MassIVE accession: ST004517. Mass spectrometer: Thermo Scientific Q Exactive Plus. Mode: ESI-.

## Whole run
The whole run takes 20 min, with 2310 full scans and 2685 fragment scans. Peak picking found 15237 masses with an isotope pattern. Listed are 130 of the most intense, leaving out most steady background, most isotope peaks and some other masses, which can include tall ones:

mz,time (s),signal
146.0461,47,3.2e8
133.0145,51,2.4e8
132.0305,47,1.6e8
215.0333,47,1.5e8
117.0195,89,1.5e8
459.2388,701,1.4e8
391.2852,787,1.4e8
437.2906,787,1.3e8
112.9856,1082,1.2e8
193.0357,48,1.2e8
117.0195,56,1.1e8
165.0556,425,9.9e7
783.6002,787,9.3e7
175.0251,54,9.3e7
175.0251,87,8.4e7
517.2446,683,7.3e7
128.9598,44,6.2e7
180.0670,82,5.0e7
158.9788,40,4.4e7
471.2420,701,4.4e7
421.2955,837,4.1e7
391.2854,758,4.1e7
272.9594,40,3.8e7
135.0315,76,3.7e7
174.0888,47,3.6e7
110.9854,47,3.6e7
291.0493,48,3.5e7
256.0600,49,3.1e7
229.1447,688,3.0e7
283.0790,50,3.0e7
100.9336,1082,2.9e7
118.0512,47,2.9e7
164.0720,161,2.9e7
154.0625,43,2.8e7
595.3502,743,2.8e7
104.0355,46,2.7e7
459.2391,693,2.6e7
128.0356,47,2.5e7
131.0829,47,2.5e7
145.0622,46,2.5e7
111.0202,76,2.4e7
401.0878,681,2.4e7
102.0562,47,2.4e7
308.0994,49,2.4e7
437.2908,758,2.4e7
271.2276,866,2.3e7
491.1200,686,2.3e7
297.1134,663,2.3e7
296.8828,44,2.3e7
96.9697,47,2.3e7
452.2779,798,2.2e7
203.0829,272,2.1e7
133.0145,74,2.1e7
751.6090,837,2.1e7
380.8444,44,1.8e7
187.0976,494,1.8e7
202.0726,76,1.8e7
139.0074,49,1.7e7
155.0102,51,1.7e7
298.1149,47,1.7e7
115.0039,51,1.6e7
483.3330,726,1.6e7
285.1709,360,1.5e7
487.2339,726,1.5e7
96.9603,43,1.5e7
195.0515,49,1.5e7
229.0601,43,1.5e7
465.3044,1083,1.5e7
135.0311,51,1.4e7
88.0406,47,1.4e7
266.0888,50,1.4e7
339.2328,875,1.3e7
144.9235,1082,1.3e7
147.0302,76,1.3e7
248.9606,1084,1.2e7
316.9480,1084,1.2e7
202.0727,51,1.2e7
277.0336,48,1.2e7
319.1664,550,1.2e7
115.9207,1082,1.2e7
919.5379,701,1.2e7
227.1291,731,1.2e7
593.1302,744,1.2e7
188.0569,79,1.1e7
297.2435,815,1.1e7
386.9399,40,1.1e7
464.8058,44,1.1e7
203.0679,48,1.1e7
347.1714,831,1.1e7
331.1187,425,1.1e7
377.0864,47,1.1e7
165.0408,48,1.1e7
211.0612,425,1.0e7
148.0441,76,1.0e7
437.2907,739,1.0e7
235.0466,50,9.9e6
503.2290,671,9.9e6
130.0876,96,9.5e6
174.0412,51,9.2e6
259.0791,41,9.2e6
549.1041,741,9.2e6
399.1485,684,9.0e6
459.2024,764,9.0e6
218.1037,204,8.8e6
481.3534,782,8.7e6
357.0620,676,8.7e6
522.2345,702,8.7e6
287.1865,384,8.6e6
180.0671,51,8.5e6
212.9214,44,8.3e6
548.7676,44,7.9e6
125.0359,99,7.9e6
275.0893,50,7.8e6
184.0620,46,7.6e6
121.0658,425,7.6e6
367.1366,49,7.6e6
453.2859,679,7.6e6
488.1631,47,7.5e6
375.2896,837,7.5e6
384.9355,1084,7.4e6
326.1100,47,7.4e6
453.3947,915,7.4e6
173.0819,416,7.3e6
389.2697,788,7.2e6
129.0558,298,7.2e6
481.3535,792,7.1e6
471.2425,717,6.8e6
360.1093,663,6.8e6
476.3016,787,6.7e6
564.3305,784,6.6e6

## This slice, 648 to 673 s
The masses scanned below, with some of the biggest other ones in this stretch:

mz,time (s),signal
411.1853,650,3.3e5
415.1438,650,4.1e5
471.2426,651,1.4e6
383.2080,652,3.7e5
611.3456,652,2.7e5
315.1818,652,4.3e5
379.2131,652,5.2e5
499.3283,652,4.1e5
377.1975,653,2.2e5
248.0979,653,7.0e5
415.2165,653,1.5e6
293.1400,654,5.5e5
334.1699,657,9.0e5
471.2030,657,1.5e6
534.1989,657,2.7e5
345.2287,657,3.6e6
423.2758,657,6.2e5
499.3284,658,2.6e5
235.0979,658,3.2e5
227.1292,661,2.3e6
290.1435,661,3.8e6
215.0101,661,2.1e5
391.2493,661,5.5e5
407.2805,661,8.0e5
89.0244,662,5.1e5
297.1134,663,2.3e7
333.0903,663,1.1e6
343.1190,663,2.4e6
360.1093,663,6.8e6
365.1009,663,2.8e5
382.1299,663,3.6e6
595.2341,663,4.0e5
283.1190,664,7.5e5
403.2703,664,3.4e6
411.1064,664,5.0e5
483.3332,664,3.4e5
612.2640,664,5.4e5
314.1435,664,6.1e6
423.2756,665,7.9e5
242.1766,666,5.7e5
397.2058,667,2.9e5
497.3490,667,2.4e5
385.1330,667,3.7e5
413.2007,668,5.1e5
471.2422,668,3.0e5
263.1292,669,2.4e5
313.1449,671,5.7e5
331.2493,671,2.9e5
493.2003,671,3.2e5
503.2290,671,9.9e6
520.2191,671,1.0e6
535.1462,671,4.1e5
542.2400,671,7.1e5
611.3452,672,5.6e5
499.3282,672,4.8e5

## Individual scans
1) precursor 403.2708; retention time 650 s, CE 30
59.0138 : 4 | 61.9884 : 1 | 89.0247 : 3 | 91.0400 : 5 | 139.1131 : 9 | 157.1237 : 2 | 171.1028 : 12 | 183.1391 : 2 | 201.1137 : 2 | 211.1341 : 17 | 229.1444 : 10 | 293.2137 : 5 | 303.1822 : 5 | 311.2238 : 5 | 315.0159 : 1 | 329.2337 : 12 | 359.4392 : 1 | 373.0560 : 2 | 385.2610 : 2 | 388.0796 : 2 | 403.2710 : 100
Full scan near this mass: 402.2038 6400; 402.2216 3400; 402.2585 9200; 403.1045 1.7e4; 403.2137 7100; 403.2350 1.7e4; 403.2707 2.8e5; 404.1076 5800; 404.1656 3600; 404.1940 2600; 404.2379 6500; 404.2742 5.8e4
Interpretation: The ion is C21H39O7-. Class: Fatty Acyls.
Annotated peaks:
59.0138: C2H3O2-
89.0247: C3H5O3-
91.0400: C3H7O3-
139.1131: C9H15O-
157.1237: C9H17O2-
171.1028: C9H15O3-
183.1391: C11H19O2-
201.1137: C10H17O4-
211.1341: C12H19O3-
229.1444: C12H21O4-
303.1822: C15H27O6-
311.2238: C18H31O4- (loss of C3H8O3)
329.2337: C18H33O5- (loss of C3H6O2)
385.2610: C21H37O6- (loss of H2O)
403.2710: precursor

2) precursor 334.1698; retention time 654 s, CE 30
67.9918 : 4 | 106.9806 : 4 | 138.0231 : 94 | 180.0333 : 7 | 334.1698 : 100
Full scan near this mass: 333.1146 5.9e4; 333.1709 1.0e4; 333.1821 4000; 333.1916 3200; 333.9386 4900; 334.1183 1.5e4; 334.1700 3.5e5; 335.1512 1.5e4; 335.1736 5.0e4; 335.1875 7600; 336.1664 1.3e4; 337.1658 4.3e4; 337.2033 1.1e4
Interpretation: Formula candidates: C15H28NO5S-, score 0.72; C17H25N3O2P-, score 0.28. Top candidate: [M-H]- of C15H29NO5S. Under C15H28NO5S-: assigned product ions: 180.0333 C5H10NO4S-, 138.0231 C3H8NO3S-, 106.9806 C2H3O3S-. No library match.

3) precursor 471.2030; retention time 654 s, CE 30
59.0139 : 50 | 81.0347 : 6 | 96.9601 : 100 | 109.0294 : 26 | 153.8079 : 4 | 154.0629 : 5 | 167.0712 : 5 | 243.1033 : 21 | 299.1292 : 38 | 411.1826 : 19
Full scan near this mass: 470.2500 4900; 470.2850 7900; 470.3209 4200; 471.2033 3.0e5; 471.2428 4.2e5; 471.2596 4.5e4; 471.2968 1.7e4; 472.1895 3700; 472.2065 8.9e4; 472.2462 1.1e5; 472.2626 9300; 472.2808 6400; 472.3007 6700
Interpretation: Formula: undetermined. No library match. The spectrum may be mixed.

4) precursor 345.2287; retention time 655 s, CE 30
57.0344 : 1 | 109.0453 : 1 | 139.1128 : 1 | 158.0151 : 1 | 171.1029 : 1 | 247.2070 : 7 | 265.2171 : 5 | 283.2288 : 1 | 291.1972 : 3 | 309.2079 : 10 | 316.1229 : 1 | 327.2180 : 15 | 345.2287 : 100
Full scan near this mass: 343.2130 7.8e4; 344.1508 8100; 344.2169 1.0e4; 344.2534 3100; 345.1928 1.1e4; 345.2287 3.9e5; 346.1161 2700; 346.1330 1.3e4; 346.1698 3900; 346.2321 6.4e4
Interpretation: C18H33O6-; most likely C18H34O6 as [M-H]-. No structure assigned. Class: Fatty Acyls.
Annotated peaks:
57.0344: C3H5O-
139.1128: C9H15O-
171.1029: C9H15O3-
247.2070: C17H27O-
265.2171: C17H29O2- (loss of CH4O4)
283.2288: C17H31O3- (loss of CH2O3)
291.1972: C18H27O3- (loss of 3 H2O)
309.2079: C18H29O4- (loss of 2 H2O)
327.2180: C18H31O5- (loss of H2O)
345.2287: precursor

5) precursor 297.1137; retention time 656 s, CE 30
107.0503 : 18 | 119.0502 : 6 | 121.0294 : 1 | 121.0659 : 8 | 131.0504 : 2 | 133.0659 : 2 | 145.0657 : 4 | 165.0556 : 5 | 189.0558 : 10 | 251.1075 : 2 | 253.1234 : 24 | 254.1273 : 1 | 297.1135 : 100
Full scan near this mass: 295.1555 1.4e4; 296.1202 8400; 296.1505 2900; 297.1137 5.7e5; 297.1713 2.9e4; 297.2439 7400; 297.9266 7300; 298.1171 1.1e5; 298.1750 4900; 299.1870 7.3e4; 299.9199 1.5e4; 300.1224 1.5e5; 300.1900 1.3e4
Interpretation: Level 2: Enterolactone | C18H18O4 | [M-H]- | c1(O)cccc(CC2COC(=O)C2Cc2cccc(O)c2)c1.
Annotated peaks:
107.0503: C7H7O- (*Cc1cccc(O)c1)
119.0502: C8H7O-
121.0294: C7H5O2-
121.0659: C8H9O-
131.0504: C9H7O-
133.0659: C9H9O-
145.0657: C10H9O-
165.0556: C9H9O3-
189.0558: C11H9O3-
251.1075: C17H15O2- (loss of CH2O2)
253.1234: C17H17O2- (loss of CO2)
297.1135: precursor

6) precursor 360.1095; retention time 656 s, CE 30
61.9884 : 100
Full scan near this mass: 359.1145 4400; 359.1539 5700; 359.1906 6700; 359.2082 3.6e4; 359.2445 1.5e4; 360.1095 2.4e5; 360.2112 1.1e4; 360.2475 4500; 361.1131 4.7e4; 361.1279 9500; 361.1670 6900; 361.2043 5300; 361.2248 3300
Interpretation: Appears at about the same time as scan 5, and the two masses fit one molecule, C18H18O4, as [M-H]- there and [M+NO3]- here. The ion is then C18H18NO7-.

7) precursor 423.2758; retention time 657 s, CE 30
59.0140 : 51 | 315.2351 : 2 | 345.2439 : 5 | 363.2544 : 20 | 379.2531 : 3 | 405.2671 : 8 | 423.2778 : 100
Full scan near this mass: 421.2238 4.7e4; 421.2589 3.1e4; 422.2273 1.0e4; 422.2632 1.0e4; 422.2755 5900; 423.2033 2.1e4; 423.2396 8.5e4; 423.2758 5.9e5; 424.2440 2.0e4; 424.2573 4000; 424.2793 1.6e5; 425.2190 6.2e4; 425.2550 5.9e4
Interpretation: Mass differences fit C2H4O2 to 363.2544. Formula: undetermined. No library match.

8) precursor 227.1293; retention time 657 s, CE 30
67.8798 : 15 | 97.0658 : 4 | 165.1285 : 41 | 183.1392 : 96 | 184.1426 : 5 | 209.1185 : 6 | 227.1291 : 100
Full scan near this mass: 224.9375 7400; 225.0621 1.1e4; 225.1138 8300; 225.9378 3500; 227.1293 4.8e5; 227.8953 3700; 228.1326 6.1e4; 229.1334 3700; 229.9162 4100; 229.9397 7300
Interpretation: C12H19O4-; most likely C12H20O4 as [M-H]-. No structure assigned. Class: Fatty Acyls.
Annotated peaks:
97.0658: C6H9O-
165.1285: C11H17O- (loss of CH2O3)
183.1392: C11H19O2- (loss of CO2)
209.1185: C12H17O3- (loss of H2O)
227.1291: precursor

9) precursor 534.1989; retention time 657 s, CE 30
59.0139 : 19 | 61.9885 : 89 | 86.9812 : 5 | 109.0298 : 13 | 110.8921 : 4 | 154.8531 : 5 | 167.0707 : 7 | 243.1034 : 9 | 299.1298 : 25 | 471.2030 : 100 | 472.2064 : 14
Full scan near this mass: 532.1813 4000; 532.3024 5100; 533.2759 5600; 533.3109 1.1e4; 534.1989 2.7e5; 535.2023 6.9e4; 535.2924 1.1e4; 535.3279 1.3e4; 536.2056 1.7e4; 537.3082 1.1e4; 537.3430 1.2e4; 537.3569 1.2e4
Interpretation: Ion formula probably C26H32NO11-.
Annotated peaks:
59.0139: C2H3O2-
109.0298: C6H5O2-
167.0707: C9H11O3-
243.1034: C15H15O3-
299.1298: C18H19O4-

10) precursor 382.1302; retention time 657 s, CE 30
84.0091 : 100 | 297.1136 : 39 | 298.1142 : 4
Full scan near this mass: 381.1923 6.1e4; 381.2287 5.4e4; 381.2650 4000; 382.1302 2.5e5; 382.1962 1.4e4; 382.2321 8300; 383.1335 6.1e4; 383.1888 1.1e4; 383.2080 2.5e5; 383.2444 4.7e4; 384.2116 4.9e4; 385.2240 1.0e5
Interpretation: Ion formula probably C21H20NO6-.
Annotated peaks:
84.0091: C3H2NO2-
297.1136: C18H17O4- (loss of C3H3NO2)

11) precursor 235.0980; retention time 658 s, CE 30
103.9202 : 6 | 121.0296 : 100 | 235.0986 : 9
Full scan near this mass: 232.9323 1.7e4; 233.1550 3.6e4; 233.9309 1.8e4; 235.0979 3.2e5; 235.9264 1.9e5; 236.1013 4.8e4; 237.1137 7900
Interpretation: Formula candidates: C13H15O4-, score 0.89. Top candidate: [M-H]- of C13H16O4. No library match.

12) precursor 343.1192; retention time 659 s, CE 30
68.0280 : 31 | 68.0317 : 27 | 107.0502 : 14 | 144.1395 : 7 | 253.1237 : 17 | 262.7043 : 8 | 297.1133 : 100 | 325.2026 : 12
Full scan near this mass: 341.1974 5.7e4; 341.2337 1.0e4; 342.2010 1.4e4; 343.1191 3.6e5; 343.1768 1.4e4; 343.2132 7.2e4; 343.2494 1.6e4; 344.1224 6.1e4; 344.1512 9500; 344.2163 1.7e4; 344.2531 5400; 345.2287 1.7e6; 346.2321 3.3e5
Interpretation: Elutes with scan 5, and the two masses fit one molecule, C18H18O4, as [M-H]- there and [M+HCOO]- here. The ion is then C19H19O6-.
Annotated peaks:
107.0502: C7H7O-
253.1237: C17H17O2- (loss of C2H2O4)
297.1133: C18H17O4- (loss of CH2O2)

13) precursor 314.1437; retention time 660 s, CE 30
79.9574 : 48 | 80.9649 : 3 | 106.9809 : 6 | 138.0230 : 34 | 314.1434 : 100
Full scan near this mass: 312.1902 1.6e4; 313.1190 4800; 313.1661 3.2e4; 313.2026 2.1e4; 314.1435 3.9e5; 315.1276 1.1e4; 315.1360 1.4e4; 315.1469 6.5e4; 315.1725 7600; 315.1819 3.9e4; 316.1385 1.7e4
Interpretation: The ion is C15H24NO4S-. Class: Organic sulfonic acids and derivatives.
Annotated peaks:
80.9649: HO3S-
106.9809: C2H3O3S-
138.0230: C3H8NO3S-
314.1434: precursor

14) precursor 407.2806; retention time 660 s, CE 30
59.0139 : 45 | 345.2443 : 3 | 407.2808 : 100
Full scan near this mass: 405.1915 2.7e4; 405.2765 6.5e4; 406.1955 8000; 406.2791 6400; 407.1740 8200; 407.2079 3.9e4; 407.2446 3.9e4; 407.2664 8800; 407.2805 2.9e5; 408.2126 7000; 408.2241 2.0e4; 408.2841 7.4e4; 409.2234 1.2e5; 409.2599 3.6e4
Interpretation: The ion is C24H39O5-. Class: Steroids and steroid derivatives.
Annotated peaks:
59.0139: C2H3O2-
345.2443: C22H33O3- (loss of C2H6O2)
407.2808: precursor

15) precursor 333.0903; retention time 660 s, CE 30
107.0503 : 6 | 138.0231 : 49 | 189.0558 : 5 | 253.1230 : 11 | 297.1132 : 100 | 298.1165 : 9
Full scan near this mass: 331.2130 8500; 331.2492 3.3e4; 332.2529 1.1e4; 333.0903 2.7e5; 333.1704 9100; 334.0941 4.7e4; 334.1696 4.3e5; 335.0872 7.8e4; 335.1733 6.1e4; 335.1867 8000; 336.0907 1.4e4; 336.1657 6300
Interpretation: Appears at about the same time as scan 5, and the two masses fit one molecule, C18H18O4, as [M-H]- there and [M+Cl]- here. [M+Cl]- of C18H18O4, probably Enterolactone, O=C1OCC(Cc2cccc(O)c2)C1Cc1cccc(O)c1.
Structure candidates for C18H18O4 [M+Cl]-, most likely first:
Enterolactone, O=C1OCC(Cc2cccc(O)c2)C1Cc1cccc(O)c1 (71%)
Cc1ccc(O)c(C(=O)CCC(=O)c2cc(C)ccc2O)c1 (4%)
Hofmeisterin II, Cc1ccc(C(=O)CCC(=O)c2ccc(C)cc2O)c(O)c1 (3%)
something else (22%)
Annotated peaks:
107.0503: C7H7O- (*Cc1cccc(O)c1)
189.0558: C11H9O3-
253.1230: C17H17O2- (loss of CHClO2)
297.1132: C18H17O4- (loss of HCl)

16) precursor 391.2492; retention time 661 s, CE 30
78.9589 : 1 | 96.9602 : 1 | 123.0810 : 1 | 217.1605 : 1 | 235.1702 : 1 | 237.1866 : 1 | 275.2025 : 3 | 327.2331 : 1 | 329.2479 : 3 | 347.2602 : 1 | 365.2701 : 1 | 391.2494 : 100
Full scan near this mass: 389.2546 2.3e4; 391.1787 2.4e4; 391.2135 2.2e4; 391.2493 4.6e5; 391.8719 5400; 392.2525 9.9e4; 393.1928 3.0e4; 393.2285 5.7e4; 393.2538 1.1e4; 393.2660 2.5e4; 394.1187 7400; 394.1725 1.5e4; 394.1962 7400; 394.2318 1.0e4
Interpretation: C23H35O5-; most likely C23H36O5 as [M-H]-. No structure assigned. Class: Steroids and steroid derivatives.
Structure candidates for C23H36O5 [M-H]-, most likely first:
CC(CC(=O)O)C1CCC2C3C(=O)CC4CC(O)CCC4(C)C3CC(O)C12C (42%)
CC12CCC(=O)CC1CC(O)C1C2CC(O)C2(C)C(CCCC(=O)O)CCC12 (11%)
something else (47%)
Annotated peaks:
123.0810: C8H11O-
217.1605: C15H21O-
235.1702: C15H23O2-
237.1866: C15H25O2-
275.2025: C18H27O2-
327.2331: C22H31O2- (loss of CH2O2 + H2O)
329.2479: C22H33O2- (loss of CH2O3)
347.2602: C22H35O3- (loss of CO2)
391.2494: precursor

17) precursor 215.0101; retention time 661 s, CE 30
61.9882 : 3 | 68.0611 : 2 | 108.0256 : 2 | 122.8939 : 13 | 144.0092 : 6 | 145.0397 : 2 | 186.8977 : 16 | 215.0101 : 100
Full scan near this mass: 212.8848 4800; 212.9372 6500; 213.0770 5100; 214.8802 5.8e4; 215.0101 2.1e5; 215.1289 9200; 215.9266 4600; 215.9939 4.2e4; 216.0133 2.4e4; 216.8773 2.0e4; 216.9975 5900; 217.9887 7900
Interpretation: Likely inorganic or metal-containing ion.

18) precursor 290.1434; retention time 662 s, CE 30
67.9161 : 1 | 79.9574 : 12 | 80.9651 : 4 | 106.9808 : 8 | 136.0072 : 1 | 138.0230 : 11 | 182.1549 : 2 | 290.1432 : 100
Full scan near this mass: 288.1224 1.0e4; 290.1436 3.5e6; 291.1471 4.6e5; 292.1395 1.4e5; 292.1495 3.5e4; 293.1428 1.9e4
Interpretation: C13H24NO4S-; most likely C13H25NO4S as [M-H]-. No structure assigned.
Annotated peaks:
80.9651: HO3S-
106.9808: C2H3O3S-
136.0072: C3H6NO3S-
138.0230: C3H8NO3S-
182.1549: C11H20NO-
290.1432: precursor

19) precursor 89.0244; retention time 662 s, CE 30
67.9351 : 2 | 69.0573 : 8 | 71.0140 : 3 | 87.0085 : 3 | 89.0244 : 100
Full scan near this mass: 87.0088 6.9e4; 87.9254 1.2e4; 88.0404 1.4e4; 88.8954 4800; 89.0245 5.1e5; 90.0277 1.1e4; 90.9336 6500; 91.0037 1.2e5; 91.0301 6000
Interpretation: The ion is C3H5O3-.

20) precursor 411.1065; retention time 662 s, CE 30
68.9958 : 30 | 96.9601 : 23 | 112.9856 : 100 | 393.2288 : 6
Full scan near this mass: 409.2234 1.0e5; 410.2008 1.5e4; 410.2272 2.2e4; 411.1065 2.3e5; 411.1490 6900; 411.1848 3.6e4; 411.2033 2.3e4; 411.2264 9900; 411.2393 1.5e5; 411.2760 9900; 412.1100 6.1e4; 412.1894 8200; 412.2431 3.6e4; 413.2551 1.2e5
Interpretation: Appears at about the same time as scan 5, and the two masses fit one molecule, C18H18O4, as [M-H]- there and [M+CF3COO]- here. So this ion is probably C20H18F3O6-.
Annotated peaks:
68.9958: CF3-
112.9856: C2F3O2-

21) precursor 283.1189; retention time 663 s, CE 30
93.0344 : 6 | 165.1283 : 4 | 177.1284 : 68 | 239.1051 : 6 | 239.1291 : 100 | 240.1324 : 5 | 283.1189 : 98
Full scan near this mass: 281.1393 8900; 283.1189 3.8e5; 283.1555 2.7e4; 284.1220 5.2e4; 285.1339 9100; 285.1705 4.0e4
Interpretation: The ion is C14H19O6-.
Annotated peaks:
93.0344: C6H5O-
165.1283: C11H17O-
177.1284: C12H17O-
239.1291: C13H19O4- (loss of CO2)
283.1189: precursor

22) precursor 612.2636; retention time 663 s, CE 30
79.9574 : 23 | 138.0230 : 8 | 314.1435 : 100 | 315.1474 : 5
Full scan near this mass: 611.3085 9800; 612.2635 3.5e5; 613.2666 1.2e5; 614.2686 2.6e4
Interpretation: Formula candidates: C33H42NO8S-, score 0.56. Top candidate: [M-H]- of C33H43NO8S. Under C33H42NO8S-: assigned product ions: 314.1435 C15H24NO4S-, 138.0230 C3H8NO3S-. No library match.

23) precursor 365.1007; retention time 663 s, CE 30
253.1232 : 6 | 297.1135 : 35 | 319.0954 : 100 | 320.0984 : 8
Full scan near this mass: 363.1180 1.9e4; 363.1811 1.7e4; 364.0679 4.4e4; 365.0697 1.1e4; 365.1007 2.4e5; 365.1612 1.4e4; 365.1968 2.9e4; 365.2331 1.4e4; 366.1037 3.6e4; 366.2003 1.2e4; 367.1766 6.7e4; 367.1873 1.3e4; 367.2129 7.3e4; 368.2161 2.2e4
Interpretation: Elutes with scan 5, and the two masses fit one molecule, C18H18O4, as [M-H]- there and [M-H+HCOONa]- here. The ion is then C19H18NaO6-.
Annotated peaks:
253.1232: C17H17O2-
297.1135: C18H17O4- (loss of CHNaO2)
319.0954: C18H16NaO4- (loss of CH2O2)

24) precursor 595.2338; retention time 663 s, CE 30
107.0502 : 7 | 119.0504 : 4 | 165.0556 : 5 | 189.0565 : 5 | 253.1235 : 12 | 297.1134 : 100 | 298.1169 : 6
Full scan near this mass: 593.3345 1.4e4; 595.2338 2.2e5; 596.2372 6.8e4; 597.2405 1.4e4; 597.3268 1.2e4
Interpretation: Comes out with scan 5, and the two masses fit one molecule, C18H18O4, as [M-H]- there and [2M-H]- here. That would make the ion C36H35O8-.
Annotated peaks:
107.0502: C7H7O-
119.0504: C8H7O-
165.0556: C9H9O3-
189.0565: C11H9O3-
253.1235: C17H17O2-
297.1134: C18H17O4-

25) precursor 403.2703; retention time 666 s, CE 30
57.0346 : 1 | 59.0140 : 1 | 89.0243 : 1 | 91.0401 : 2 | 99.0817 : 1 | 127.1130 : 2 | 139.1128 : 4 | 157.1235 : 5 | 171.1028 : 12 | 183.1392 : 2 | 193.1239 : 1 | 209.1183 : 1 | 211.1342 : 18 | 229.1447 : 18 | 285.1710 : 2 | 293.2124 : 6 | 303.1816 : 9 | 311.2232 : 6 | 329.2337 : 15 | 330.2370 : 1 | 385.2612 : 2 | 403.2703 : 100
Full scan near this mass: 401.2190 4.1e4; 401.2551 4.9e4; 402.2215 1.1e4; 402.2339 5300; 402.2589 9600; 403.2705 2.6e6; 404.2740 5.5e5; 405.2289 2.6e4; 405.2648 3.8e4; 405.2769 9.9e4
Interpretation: The ion is C21H39O7-. Class: Fatty Acyls.
Annotated peaks:
57.0346: C3H5O-
59.0140: C2H3O2-
89.0243: C3H5O3-
91.0401: C3H7O3-
99.0817: C6H11O-
127.1130: C8H15O-
139.1128: C9H15O-
157.1235: C9H17O2-
171.1028: C9H15O3-
183.1392: C11H19O2-
193.1239: C12H17O2-
209.1183: C12H17O3-
211.1342: C12H19O3-
229.1447: C12H21O4-
285.1710: C15H25O5-
293.2124: C18H29O3-
303.1816: C15H27O6-
311.2232: C18H31O4- (loss of C3H8O3)
329.2337: C18H33O5- (loss of C3H6O2)
385.2612: C21H37O6- (loss of H2O)
403.2703: precursor

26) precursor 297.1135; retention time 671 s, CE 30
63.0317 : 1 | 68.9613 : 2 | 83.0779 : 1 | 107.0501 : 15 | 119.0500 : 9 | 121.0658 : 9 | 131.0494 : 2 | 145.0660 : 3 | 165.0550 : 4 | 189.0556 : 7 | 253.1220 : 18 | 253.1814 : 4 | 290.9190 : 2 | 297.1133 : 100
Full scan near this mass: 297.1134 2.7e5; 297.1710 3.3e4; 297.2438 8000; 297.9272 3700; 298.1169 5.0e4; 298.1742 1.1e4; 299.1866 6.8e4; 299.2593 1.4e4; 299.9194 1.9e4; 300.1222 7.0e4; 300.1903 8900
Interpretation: [M-H]- of Enterolactone (C18H18O4); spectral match. O=C1OCC(Cc2cccc(O)c2)C1Cc1cccc(O)c1.
Annotated peaks:
107.0501: C7H7O- (*Cc1cccc(O)c1)
119.0500: C8H7O-
121.0658: C8H9O-
131.0494: C9H7O-
145.0660: C10H9O-
165.0550: C9H9O3-
189.0556: C11H9O3-
253.1220: C17H17O2- (loss of CO2)
297.1133: precursor

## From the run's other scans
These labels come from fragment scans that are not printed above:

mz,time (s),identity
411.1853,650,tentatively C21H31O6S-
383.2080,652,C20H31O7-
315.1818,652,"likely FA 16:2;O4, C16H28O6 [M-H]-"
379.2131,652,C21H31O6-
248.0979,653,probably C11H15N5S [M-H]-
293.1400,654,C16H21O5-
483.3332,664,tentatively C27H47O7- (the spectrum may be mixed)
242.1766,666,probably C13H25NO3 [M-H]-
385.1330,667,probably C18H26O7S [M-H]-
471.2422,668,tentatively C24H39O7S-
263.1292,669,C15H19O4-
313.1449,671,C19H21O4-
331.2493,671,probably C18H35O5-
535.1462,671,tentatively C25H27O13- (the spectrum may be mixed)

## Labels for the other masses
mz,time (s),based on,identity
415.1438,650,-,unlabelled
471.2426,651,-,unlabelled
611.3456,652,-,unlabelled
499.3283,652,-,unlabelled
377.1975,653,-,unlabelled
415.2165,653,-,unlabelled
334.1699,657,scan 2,unlabelled
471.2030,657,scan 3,unlabelled
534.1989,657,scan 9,tentatively C26H32NO11-
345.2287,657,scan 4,probably C18H34O6 [M-H]-
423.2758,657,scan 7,unlabelled
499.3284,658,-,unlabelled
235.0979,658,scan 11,unlabelled
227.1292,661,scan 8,probably C12H20O4 [M-H]-
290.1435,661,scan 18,probably C13H25NO4S [M-H]-
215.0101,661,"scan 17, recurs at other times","probably an inorganic or metal-containing ion (perhaps background, or a peak's tail)"
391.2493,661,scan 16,probably C23H36O5 [M-H]-
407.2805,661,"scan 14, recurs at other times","C24H39O5- (perhaps background, or a peak's tail)"
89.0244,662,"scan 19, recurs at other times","probably C3H5O3- (perhaps background, or a peak's tail)"
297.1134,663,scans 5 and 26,"putatively Enterolactone, C18H18O4 [M-H]-"
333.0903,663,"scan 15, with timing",probably [M+Cl]- of the molecule that gives 297.1134 (putatively Enterolactone)
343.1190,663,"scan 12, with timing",probably [M+HCOO]- of the molecule that gives 297.1134 (putatively Enterolactone)
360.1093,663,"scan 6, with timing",probably [M+NO3]- of the molecule that gives 297.1134 (putatively Enterolactone)
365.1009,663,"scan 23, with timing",probably [M-H+HCOONa]- of the molecule that gives 297.1134 (putatively Enterolactone)
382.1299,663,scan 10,tentatively C21H20NO6-
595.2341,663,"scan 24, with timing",probably [2M-H]- of the molecule that gives 297.1134 (putatively Enterolactone)
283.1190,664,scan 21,C14H19O6-
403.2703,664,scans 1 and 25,C21H39O7-
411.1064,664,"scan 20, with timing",probably [M+CF3COO]- of the molecule that gives 297.1134 (putatively Enterolactone)
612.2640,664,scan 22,unlabelled
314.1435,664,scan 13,C15H24NO4S-
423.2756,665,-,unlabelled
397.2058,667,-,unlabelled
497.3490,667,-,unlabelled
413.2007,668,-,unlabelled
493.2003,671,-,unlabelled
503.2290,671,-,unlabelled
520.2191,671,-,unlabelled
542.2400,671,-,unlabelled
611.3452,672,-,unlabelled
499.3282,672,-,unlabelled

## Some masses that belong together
- At 663 s, 7 masses probably come from one molecule, putatively Enterolactone (C18H18O4): 297.1134 [M-H]-, 343.1190 [M+HCOO]-, 333.0903 [M+Cl]-, 360.1093 [M+NO3]-, 365.1009 [M-H+HCOONa]-, 411.1064 [M+CF3COO]- and 595.2341 [2M-H]-.